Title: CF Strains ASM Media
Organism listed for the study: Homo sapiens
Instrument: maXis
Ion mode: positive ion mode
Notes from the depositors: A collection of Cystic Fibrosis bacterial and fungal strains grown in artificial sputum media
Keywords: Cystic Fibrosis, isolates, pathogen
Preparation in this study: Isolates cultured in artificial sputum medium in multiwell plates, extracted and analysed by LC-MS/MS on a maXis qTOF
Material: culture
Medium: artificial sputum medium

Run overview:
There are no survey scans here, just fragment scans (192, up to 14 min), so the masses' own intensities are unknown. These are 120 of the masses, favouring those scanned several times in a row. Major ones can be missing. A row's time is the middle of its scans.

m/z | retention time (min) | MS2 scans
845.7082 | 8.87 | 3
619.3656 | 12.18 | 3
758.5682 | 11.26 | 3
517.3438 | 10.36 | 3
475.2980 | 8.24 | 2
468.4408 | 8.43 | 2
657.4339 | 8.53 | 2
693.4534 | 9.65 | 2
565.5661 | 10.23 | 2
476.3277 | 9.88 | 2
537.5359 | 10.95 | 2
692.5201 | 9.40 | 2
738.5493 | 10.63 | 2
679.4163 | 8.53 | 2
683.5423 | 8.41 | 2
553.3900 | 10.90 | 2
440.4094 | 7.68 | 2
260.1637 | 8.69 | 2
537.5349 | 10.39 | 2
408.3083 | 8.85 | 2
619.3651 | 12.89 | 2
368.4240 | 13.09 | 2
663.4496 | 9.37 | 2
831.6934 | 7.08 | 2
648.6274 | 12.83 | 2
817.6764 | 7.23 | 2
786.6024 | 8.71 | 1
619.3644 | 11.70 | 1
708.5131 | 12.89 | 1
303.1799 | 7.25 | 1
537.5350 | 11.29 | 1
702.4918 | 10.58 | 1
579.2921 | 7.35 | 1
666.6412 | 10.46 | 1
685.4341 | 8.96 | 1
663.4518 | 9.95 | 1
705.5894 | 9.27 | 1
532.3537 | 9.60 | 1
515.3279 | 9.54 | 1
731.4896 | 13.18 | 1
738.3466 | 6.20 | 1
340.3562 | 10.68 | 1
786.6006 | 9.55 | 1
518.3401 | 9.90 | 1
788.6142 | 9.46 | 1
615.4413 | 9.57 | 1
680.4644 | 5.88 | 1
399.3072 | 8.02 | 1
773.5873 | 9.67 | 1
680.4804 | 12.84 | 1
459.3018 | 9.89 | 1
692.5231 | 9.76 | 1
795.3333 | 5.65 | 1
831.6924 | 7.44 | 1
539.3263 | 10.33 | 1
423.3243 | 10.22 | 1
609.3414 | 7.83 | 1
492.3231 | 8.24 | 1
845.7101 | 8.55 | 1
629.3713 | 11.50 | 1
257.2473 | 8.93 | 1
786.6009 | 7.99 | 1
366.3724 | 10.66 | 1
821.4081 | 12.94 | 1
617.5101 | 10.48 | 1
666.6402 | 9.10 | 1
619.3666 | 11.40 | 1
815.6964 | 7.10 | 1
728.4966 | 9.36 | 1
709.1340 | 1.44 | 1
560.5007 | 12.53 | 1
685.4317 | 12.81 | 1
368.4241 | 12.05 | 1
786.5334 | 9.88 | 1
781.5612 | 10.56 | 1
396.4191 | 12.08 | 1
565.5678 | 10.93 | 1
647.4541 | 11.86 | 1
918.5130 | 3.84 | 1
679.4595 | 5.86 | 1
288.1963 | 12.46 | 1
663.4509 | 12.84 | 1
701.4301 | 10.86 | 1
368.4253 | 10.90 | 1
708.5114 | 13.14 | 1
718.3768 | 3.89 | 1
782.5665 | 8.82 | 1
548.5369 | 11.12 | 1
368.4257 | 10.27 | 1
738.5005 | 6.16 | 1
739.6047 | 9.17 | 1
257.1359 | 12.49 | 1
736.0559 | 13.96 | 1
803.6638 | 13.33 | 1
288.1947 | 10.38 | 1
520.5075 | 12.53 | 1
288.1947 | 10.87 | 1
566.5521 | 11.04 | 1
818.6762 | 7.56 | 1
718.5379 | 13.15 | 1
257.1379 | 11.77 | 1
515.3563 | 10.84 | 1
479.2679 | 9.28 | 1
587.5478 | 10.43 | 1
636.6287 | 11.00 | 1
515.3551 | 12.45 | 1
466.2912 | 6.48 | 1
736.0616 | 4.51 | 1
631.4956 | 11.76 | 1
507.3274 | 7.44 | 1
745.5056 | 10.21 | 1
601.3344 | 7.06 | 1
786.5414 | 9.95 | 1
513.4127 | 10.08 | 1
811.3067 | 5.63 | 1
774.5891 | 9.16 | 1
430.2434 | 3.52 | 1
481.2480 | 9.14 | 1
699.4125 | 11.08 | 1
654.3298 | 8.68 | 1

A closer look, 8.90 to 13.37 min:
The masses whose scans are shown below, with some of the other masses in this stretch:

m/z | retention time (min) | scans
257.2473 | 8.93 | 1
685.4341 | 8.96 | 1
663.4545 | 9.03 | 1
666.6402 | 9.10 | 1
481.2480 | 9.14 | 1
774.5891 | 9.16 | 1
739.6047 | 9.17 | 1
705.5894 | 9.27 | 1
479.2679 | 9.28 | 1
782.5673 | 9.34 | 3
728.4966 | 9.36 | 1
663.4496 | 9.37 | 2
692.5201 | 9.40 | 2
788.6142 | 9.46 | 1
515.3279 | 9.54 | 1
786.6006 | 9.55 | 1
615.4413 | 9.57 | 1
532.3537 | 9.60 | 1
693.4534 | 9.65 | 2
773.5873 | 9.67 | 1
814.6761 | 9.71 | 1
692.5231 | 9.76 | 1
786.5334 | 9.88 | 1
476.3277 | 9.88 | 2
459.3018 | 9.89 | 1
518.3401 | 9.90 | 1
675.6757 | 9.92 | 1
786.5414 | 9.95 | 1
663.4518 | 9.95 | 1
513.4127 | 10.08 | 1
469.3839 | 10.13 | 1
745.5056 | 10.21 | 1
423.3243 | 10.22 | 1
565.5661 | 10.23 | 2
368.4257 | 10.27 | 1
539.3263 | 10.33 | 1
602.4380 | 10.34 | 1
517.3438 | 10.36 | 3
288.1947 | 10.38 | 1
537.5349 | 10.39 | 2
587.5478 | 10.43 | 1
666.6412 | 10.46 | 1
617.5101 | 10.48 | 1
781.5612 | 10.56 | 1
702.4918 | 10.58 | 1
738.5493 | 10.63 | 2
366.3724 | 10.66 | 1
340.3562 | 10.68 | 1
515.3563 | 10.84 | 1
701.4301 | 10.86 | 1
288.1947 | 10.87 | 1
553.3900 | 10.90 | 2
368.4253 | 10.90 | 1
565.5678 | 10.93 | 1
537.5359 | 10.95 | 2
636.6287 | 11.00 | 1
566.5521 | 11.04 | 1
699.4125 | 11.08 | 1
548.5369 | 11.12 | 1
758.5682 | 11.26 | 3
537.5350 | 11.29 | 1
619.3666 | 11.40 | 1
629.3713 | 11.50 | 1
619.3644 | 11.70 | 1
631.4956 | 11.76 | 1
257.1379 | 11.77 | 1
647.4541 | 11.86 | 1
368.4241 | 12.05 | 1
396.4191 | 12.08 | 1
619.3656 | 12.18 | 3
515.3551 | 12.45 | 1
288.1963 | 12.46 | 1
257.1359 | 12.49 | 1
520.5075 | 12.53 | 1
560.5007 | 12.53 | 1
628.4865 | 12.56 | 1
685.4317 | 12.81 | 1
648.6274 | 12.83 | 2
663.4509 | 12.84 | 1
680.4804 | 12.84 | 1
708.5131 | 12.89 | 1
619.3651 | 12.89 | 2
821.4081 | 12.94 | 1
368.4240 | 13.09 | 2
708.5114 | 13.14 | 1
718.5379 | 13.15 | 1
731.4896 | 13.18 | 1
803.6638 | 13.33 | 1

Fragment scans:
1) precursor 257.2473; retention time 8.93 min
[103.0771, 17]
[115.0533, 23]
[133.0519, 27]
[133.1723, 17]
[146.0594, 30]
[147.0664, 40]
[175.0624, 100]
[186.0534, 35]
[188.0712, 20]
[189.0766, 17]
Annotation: Best ion formula, uncertain: C16H33O2+. Some main peaks are unassigned, so the spectrum may be mixed.

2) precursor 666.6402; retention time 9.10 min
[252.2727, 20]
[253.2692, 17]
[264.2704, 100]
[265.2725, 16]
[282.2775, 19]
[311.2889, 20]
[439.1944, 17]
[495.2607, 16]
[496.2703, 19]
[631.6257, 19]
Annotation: Probably Cer 42:1;O3, C42H83NO4, as [M+H]+. Some main peaks are unassigned, so the spectrum may be mixed.

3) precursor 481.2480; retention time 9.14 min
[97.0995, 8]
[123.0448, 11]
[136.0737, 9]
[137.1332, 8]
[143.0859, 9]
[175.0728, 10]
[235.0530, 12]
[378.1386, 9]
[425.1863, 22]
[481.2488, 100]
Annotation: Losses from the precursor: C4H8 to 425.1863. By mass alone: 143.0859 C11H11+, 137.1332 C10H17+.

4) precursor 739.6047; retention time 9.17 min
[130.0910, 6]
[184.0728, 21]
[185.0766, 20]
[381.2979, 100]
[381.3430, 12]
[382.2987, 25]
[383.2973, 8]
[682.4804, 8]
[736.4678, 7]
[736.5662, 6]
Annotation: Composition C42H84NaO8+; not identified further. A better scan would help confirm this. (p = 0.94)

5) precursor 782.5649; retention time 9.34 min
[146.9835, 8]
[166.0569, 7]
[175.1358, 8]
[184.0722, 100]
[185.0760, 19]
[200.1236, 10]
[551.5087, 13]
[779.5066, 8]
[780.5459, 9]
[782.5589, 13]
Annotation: Probably PC 36:4, C44H80NO8P, as [M+H]+. (p = 0.74)

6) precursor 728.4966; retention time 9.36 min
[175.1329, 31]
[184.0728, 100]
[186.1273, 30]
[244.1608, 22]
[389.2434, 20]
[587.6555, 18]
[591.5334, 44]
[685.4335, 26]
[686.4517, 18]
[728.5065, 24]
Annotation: Losses from the precursor: C3H6 to 686.4517.

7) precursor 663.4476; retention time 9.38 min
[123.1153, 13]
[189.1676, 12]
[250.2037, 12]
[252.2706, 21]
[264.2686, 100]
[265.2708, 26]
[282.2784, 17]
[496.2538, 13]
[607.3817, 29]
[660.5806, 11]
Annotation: Losses from the precursor: C4H8 to 607.3817.

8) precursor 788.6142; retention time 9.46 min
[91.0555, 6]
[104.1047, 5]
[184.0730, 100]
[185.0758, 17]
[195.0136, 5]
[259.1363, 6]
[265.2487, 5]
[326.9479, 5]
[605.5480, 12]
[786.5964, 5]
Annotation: Probably PC 36:1, C44H86NO8P, as [M+H]+. (p = 0.74)

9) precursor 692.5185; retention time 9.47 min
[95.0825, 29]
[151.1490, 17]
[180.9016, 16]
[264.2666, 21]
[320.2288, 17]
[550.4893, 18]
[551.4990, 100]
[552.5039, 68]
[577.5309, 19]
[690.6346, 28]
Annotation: Ion C37H75NO8P+, likely [M+H]+ of C37H74NO8P; structure open.

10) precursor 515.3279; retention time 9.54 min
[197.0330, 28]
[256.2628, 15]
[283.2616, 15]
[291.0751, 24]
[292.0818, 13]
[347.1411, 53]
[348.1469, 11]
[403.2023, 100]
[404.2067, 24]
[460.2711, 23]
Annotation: Ion C31H48O4P+, likely [M+H]+ of C31H47O4P; structure open. (p = 0.83).
Possible structures for C31H47O4P [M+H]+ (probability):
  CC(=O)CP(=O)(Oc1ccc(C(C)(C)C)cc1C(C)(C)C)Oc1ccc(C(C)(C)C)cc1C(C)(C)C (in silico), p=0.06
  CC(C)(C)c1cc2c(c(C(C)(C)C)c1)OP(=O)(O)Oc1c(cc(C(C)(C)C)cc1C(C)(C)C)CCC2, p=0.06
  none of these, p=0.88

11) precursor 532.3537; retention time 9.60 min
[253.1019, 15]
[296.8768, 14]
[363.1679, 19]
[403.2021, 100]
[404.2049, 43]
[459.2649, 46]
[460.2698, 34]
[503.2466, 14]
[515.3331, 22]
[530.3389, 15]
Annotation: Appears at about the same time as scan 10, and the two masses fit one molecule, C31H47O4P, as [M+H]+ there and [M+NH4]+ here. From this scan alone: Best ion formula, uncertain: C33H46N3O3+. A better scan would help confirm this. (p = 0.89)

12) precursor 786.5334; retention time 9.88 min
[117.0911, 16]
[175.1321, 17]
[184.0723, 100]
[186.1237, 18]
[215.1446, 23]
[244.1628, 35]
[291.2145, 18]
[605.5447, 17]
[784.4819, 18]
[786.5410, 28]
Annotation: No annotation.

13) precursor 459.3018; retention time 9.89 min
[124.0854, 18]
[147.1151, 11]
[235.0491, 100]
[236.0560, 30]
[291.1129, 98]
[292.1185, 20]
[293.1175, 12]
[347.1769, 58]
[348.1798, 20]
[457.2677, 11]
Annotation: Best ion formula, uncertain: C30H39N2O2+. Another ion of the same compound would help confirm this. (p = 0.83)

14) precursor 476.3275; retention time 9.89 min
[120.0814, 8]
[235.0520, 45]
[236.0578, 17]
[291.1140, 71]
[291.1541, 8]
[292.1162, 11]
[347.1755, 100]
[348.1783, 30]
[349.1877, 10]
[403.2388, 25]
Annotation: Best ion formula, uncertain: C30H42N3O2+. (p = 0.69)

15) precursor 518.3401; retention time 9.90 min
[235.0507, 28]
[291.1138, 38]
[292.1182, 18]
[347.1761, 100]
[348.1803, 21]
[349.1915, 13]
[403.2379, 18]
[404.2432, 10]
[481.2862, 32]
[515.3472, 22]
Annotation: Ion C30H49NO4P+, likely [M+NH4]+ of C30H45O4P; structure open. (p = 0.75).
Possible structures for C30H45O4P [M+NH4]+ (probability):
  CC(=O)OP(Oc1ccc(C(C)(C)C)cc1C(C)(C)C)Oc1ccc(C(C)(C)C)cc1C(C)(C)C (in silico), p=0.20
  none of these, p=0.80

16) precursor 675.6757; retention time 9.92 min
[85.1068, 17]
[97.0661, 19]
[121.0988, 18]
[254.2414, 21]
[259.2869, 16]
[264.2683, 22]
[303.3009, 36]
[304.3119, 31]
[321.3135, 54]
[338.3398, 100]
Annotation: Composition C44H87N2O2+; not identified further. A better scan would help confirm this.

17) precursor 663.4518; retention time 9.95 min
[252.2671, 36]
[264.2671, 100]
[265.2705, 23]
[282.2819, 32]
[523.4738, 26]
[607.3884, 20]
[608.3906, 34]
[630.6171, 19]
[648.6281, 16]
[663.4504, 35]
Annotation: Composition C42H64O4P+; not identified further. A better scan would help confirm this. Some main peaks are unassigned, so the spectrum may be mixed.

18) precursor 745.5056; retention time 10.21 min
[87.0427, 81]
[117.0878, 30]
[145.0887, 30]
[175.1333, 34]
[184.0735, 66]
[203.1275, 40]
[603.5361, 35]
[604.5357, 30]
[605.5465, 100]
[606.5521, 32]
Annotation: By mass alone: 87.0427 C4H7O2+.

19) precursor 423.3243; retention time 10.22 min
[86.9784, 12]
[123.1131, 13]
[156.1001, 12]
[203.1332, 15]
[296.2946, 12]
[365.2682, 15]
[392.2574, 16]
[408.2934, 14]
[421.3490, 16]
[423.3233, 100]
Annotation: Best ion formula, uncertain: C29H43O2+. A better scan would help confirm this. Some main peaks are unassigned, so the spectrum may be mixed.

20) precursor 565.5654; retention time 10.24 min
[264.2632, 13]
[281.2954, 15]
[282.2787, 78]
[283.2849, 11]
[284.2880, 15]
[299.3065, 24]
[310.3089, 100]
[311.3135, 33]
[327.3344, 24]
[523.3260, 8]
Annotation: Likely N-[2-(hexadecanoylamino)ethyl]octadecanamide, CCCCCCCCCCCCCCCCCC(=O)NCCNC(=O)CCCCCCCCCCCCCCC or a close isomer (C36H72N2O2, [M+H]+). (p = 0.74) Likely class: Fatty Acyls.

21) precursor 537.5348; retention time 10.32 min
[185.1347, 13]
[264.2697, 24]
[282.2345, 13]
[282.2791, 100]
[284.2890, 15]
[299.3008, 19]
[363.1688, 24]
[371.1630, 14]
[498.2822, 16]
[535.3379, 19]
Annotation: Best ion formula, uncertain: C34H69N2O2+. Some main peaks are unassigned, so the spectrum may be mixed.

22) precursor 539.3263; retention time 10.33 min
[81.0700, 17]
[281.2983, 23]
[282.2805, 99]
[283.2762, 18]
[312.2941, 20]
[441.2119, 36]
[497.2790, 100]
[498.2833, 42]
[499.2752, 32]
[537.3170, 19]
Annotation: Best ion formula, uncertain: C31H49NaO4P+. Another ion of the same compound would help confirm this. Some main peaks are unassigned, so the spectrum may be mixed.

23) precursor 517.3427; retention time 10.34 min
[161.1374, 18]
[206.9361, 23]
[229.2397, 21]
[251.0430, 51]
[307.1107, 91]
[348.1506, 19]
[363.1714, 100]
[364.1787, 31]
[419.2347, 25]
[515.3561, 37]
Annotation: Composition C31H50O4P+; not identified further. A better scan would help confirm this.

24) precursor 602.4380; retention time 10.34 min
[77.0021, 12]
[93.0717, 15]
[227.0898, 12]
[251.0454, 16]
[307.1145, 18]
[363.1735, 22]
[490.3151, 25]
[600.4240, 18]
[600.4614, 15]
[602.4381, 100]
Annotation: Best ion formula, uncertain: C34H61NNaO6+. A better scan would help confirm this.

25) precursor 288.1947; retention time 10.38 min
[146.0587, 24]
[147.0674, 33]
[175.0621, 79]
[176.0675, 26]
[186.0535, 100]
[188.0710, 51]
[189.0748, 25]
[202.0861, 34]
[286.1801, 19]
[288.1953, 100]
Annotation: Best ion formula, uncertain: C18H26NO2+.

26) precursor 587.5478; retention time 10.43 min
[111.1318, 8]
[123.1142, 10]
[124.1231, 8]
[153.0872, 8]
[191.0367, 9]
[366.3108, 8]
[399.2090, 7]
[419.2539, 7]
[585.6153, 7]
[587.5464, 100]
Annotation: Composition C36H72N2NaO2+; not identified further. Another ion of the same compound would help confirm this.

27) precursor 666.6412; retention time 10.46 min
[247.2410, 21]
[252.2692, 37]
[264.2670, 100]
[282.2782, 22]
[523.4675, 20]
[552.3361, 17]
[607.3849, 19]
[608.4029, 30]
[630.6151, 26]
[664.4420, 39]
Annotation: Tentatively the lipid Cer 42:1;O3 (C42H83NO4, [M+H]+). Some main peaks are unassigned, so the spectrum may be mixed.

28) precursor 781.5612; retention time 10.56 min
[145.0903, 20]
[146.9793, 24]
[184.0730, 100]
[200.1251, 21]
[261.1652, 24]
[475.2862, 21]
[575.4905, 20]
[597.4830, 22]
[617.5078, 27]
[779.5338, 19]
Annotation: Tentatively the lipid PC 36:5 (C44H78NO8P, [M+H]+). What was isolated is the M+1 isotope of that ion. (p = 0.57)

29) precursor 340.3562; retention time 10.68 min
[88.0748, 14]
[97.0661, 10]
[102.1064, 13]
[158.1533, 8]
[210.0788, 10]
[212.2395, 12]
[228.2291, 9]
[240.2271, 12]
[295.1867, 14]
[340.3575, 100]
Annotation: Best ion formula, uncertain: C22H46NO+. A better scan would help confirm this.

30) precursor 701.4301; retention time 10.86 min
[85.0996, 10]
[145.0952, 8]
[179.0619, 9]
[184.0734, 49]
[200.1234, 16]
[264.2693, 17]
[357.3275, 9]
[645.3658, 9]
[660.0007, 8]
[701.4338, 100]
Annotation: Losses from the precursor: C4H8 to 645.3658.

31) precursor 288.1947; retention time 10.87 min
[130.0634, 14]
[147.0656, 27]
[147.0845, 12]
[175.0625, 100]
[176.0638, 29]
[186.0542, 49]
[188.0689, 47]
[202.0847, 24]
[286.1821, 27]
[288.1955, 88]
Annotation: Best ion formula, uncertain: C18H26NO2+.

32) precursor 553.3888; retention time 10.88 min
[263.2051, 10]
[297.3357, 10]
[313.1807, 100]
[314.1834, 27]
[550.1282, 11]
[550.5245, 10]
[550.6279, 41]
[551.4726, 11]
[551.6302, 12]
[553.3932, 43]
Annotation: Best ion formula, uncertain: C30H58NaO5S+. A better scan would help confirm this.

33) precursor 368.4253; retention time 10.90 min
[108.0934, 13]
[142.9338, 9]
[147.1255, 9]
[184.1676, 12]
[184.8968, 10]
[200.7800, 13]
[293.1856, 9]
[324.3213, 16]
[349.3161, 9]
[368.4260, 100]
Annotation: Best ion formula, uncertain: C25H54N+. A better scan would help confirm this.

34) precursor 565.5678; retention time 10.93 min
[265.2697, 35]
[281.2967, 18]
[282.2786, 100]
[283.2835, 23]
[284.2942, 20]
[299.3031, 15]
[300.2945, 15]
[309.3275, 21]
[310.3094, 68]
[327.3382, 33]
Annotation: Best ion formula, uncertain: C36H73N2O2+.

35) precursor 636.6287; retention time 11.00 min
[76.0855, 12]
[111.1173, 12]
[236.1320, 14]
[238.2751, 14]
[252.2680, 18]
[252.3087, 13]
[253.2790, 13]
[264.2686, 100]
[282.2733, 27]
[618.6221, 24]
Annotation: Ion C41H82NO3+, likely [M+H]+ of C41H81NO3; structure open.

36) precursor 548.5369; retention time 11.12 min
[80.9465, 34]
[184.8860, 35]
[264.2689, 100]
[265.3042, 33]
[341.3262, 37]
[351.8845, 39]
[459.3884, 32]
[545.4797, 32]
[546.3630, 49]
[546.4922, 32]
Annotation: Best ion formula, uncertain: C36H70NO2+. A better scan would help confirm this. Some main peaks are unassigned, so the spectrum may be mixed.

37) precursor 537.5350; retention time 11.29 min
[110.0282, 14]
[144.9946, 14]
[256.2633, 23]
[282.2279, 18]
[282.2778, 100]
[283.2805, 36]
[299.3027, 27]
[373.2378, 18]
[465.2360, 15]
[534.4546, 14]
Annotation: Best ion formula, uncertain: C34H69N2O2+. Some main peaks are unassigned, so the spectrum may be mixed.

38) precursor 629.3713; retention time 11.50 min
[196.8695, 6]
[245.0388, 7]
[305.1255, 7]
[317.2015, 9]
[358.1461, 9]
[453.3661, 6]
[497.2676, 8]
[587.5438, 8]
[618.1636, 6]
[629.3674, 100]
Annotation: Best ion formula, uncertain: C38H55NaO4P+. Another ion of the same compound would help confirm this.

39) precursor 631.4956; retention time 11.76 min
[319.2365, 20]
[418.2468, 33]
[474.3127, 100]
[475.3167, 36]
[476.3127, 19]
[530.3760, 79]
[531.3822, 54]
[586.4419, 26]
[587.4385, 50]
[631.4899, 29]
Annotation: Best ion formula, uncertain: C37H68NaO6+. A better scan would help confirm this. Some main peaks are unassigned, so the spectrum may be mixed.

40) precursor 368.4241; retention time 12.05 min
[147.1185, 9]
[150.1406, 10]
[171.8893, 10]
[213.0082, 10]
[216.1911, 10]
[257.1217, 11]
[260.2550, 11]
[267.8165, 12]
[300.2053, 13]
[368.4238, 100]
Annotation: Best ion formula, uncertain: C25H54N+. A better scan would help confirm this.

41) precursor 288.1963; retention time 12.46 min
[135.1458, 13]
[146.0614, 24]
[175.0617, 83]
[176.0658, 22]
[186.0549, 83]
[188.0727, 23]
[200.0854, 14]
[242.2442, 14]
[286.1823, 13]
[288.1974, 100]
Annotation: Composition C18H26NO2+; not identified further.

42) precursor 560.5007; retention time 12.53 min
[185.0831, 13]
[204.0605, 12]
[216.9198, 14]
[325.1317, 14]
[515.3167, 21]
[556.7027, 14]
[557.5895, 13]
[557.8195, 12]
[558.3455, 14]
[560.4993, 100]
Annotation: Composition C34H67NNaO3+; not identified further. Another ion of the same compound would help confirm this.

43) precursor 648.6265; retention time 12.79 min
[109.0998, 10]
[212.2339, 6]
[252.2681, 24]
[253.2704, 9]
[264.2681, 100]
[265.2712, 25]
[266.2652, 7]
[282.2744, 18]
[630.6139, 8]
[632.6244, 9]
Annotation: Probably Cer 42:2;O2, C42H81NO3, as [M+H]+. (p = 0.74)

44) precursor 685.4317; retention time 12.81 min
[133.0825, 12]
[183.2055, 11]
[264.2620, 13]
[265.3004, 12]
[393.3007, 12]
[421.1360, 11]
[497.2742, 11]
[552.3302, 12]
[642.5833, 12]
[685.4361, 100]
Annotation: Composition C42H63NaO4P+; not identified further. Another ion of the same compound would help confirm this.

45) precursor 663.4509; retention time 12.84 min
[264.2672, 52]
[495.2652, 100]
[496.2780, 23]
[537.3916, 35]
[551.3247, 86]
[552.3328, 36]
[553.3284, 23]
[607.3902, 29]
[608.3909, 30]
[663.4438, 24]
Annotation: [M+H]+ of C42H63O4P; a weak lead is Tris(2,4-di-tert-butylphenyl)phosphate, CC(C)(C)c1ccc(OP(=O)(Oc2ccc(C(C)(C)C)cc2C(C)(C)C)Oc2ccc(C(C)(C)C)cc2C(C)(C)C)c(C(C)(C)C)c1 or something close to it.

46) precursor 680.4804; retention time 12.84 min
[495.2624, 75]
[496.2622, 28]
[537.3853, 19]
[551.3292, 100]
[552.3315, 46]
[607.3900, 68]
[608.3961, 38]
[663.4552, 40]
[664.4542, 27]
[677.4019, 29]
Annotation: Elutes with scan 45, and together they fit one molecule, C42H63O4P, as [M+H]+ there and [M+NH4]+ here. The ion is then C42H67NO4P+.

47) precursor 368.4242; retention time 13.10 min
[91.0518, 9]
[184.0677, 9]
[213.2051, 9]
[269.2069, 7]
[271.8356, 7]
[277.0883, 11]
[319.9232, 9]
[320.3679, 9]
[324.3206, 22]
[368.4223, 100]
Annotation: Best ion formula, uncertain: C25H54N+. A better scan would help confirm this.

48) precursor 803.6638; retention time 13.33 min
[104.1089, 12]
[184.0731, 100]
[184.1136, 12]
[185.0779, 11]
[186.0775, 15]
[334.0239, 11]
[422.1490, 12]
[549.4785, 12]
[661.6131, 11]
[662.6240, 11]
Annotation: Best ion formula, uncertain: C45H92N2O7P+. (p = 0.77)

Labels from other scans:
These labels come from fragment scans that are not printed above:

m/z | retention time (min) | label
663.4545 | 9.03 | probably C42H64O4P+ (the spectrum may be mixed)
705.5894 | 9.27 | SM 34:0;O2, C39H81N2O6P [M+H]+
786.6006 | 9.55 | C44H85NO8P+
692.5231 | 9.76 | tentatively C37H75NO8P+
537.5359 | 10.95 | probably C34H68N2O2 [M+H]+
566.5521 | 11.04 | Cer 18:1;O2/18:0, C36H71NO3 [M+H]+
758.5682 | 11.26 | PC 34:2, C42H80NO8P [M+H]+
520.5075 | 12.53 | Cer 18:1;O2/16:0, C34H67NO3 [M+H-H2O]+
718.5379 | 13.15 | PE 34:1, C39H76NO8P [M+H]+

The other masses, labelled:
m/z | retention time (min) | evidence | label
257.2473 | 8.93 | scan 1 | tentatively C16H33O2+ (the spectrum may be mixed)
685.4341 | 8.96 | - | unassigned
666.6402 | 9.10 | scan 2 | likely Cer 42:1;O3, C42H83NO4 [M+H]+ (the spectrum may be mixed)
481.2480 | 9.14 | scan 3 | unassigned
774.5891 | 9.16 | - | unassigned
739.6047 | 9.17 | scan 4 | probably C42H84NaO8+
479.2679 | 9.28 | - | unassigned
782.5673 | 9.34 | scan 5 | likely PC 36:4, C44H80NO8P [M+H]+
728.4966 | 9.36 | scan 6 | unassigned
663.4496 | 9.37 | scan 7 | unassigned
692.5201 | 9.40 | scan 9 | probably C37H74NO8P [M+H]+
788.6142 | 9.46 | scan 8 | likely PC 36:1, C44H86NO8P [M+H]+
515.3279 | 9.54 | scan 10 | probably C31H47O4P [M+H]+
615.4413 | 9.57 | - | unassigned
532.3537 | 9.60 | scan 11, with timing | tentatively C33H46N3O3+, though it may just be [M+NH4]+ of the molecule that gives 515.3279 (C31H47O4P)
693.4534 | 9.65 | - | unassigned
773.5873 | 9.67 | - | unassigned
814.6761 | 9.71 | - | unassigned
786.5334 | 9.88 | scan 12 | unassigned
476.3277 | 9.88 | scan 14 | tentatively C30H42N3O2+
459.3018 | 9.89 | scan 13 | tentatively C30H39N2O2+
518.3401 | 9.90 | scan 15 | probably C30H45O4P [M+NH4]+
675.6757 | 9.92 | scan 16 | probably C44H87N2O2+
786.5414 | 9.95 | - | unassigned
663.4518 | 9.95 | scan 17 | probably C42H64O4P+ (the spectrum may be mixed)
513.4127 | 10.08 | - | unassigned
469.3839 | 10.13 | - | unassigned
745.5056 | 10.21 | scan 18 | unassigned
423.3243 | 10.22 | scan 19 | tentatively C29H43O2+ (the spectrum may be mixed)
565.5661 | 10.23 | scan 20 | likely N-[2-(hexadecanoylamino)ethyl]octadecanamide or an isomer, C36H72N2O2 [M+H]+, usually a lab contaminant
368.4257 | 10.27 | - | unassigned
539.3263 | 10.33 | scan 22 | tentatively C31H49NaO4P+ (the spectrum may be mixed)
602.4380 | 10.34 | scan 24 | tentatively C34H61NNaO6+
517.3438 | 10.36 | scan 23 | probably C31H50O4P+
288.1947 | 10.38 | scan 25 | tentatively C18H26NO2+
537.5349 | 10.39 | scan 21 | tentatively C34H69N2O2+ (the spectrum may be mixed)
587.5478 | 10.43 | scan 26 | probably C36H72N2NaO2+
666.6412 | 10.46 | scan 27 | tentatively Cer 42:1;O3, C42H83NO4 [M+H]+ (the spectrum may be mixed)
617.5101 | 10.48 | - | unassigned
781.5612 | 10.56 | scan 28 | perhaps an isotope peak of C44H79NO8P+
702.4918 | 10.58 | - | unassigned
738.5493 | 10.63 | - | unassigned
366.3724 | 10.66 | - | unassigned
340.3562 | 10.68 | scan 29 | tentatively C22H46NO+
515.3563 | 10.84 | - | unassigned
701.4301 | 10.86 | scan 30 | unassigned
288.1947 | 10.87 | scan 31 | tentatively C18H26NO2+
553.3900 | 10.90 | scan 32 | tentatively C30H58NaO5S+
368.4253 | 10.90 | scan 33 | tentatively C25H54N+
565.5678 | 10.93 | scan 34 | tentatively C36H73N2O2+
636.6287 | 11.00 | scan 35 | probably C41H81NO3 [M+H]+
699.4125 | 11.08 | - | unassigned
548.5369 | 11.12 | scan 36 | tentatively C36H70NO2+ (the spectrum may be mixed)
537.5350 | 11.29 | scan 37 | tentatively C34H69N2O2+ (the spectrum may be mixed)
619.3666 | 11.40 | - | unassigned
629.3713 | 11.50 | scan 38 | tentatively C38H55NaO4P+
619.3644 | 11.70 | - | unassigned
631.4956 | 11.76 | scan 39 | tentatively C37H68NaO6+ (the spectrum may be mixed)
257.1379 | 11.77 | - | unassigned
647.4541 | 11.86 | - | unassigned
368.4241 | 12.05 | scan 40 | tentatively C25H54N+
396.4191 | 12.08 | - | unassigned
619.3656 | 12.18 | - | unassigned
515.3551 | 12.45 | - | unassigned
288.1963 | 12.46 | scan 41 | probably C18H26NO2+
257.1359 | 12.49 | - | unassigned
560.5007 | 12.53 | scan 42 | probably C34H67NNaO3+
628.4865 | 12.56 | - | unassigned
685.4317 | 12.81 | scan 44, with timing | probably [M+Na]+ of the molecule that gives 663.4509 (tentatively Tris(2,4-di-tert-butylphenyl)phosphate or an isomer), usually a lab contaminant
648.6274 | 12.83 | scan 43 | likely Cer 42:2;O2, C42H81NO3 [M+H]+
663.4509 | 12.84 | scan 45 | tentatively Tris(2,4-di-tert-butylphenyl)phosphate or an isomer, C42H63O4P [M+H]+, usually a lab contaminant
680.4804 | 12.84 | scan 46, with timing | probably [M+NH4]+ of the molecule that gives 663.4509 (tentatively Tris(2,4-di-tert-butylphenyl)phosphate or an isomer), usually a lab contaminant
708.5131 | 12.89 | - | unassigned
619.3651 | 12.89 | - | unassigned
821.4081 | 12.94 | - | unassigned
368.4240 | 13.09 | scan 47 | tentatively C25H54N+
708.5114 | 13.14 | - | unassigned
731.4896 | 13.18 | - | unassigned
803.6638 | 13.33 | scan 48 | tentatively C45H92N2O7P+

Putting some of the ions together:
- At 12.84 min, 3 masses probably come from one molecule, tentatively Tris(2,4-di-tert-butylphenyl)phosphate or an isomer (C42H63O4P), usually a lab contaminant: 663.4509 [M+H]+, 685.4317 [M+Na]+ and 680.4804 [M+NH4]+.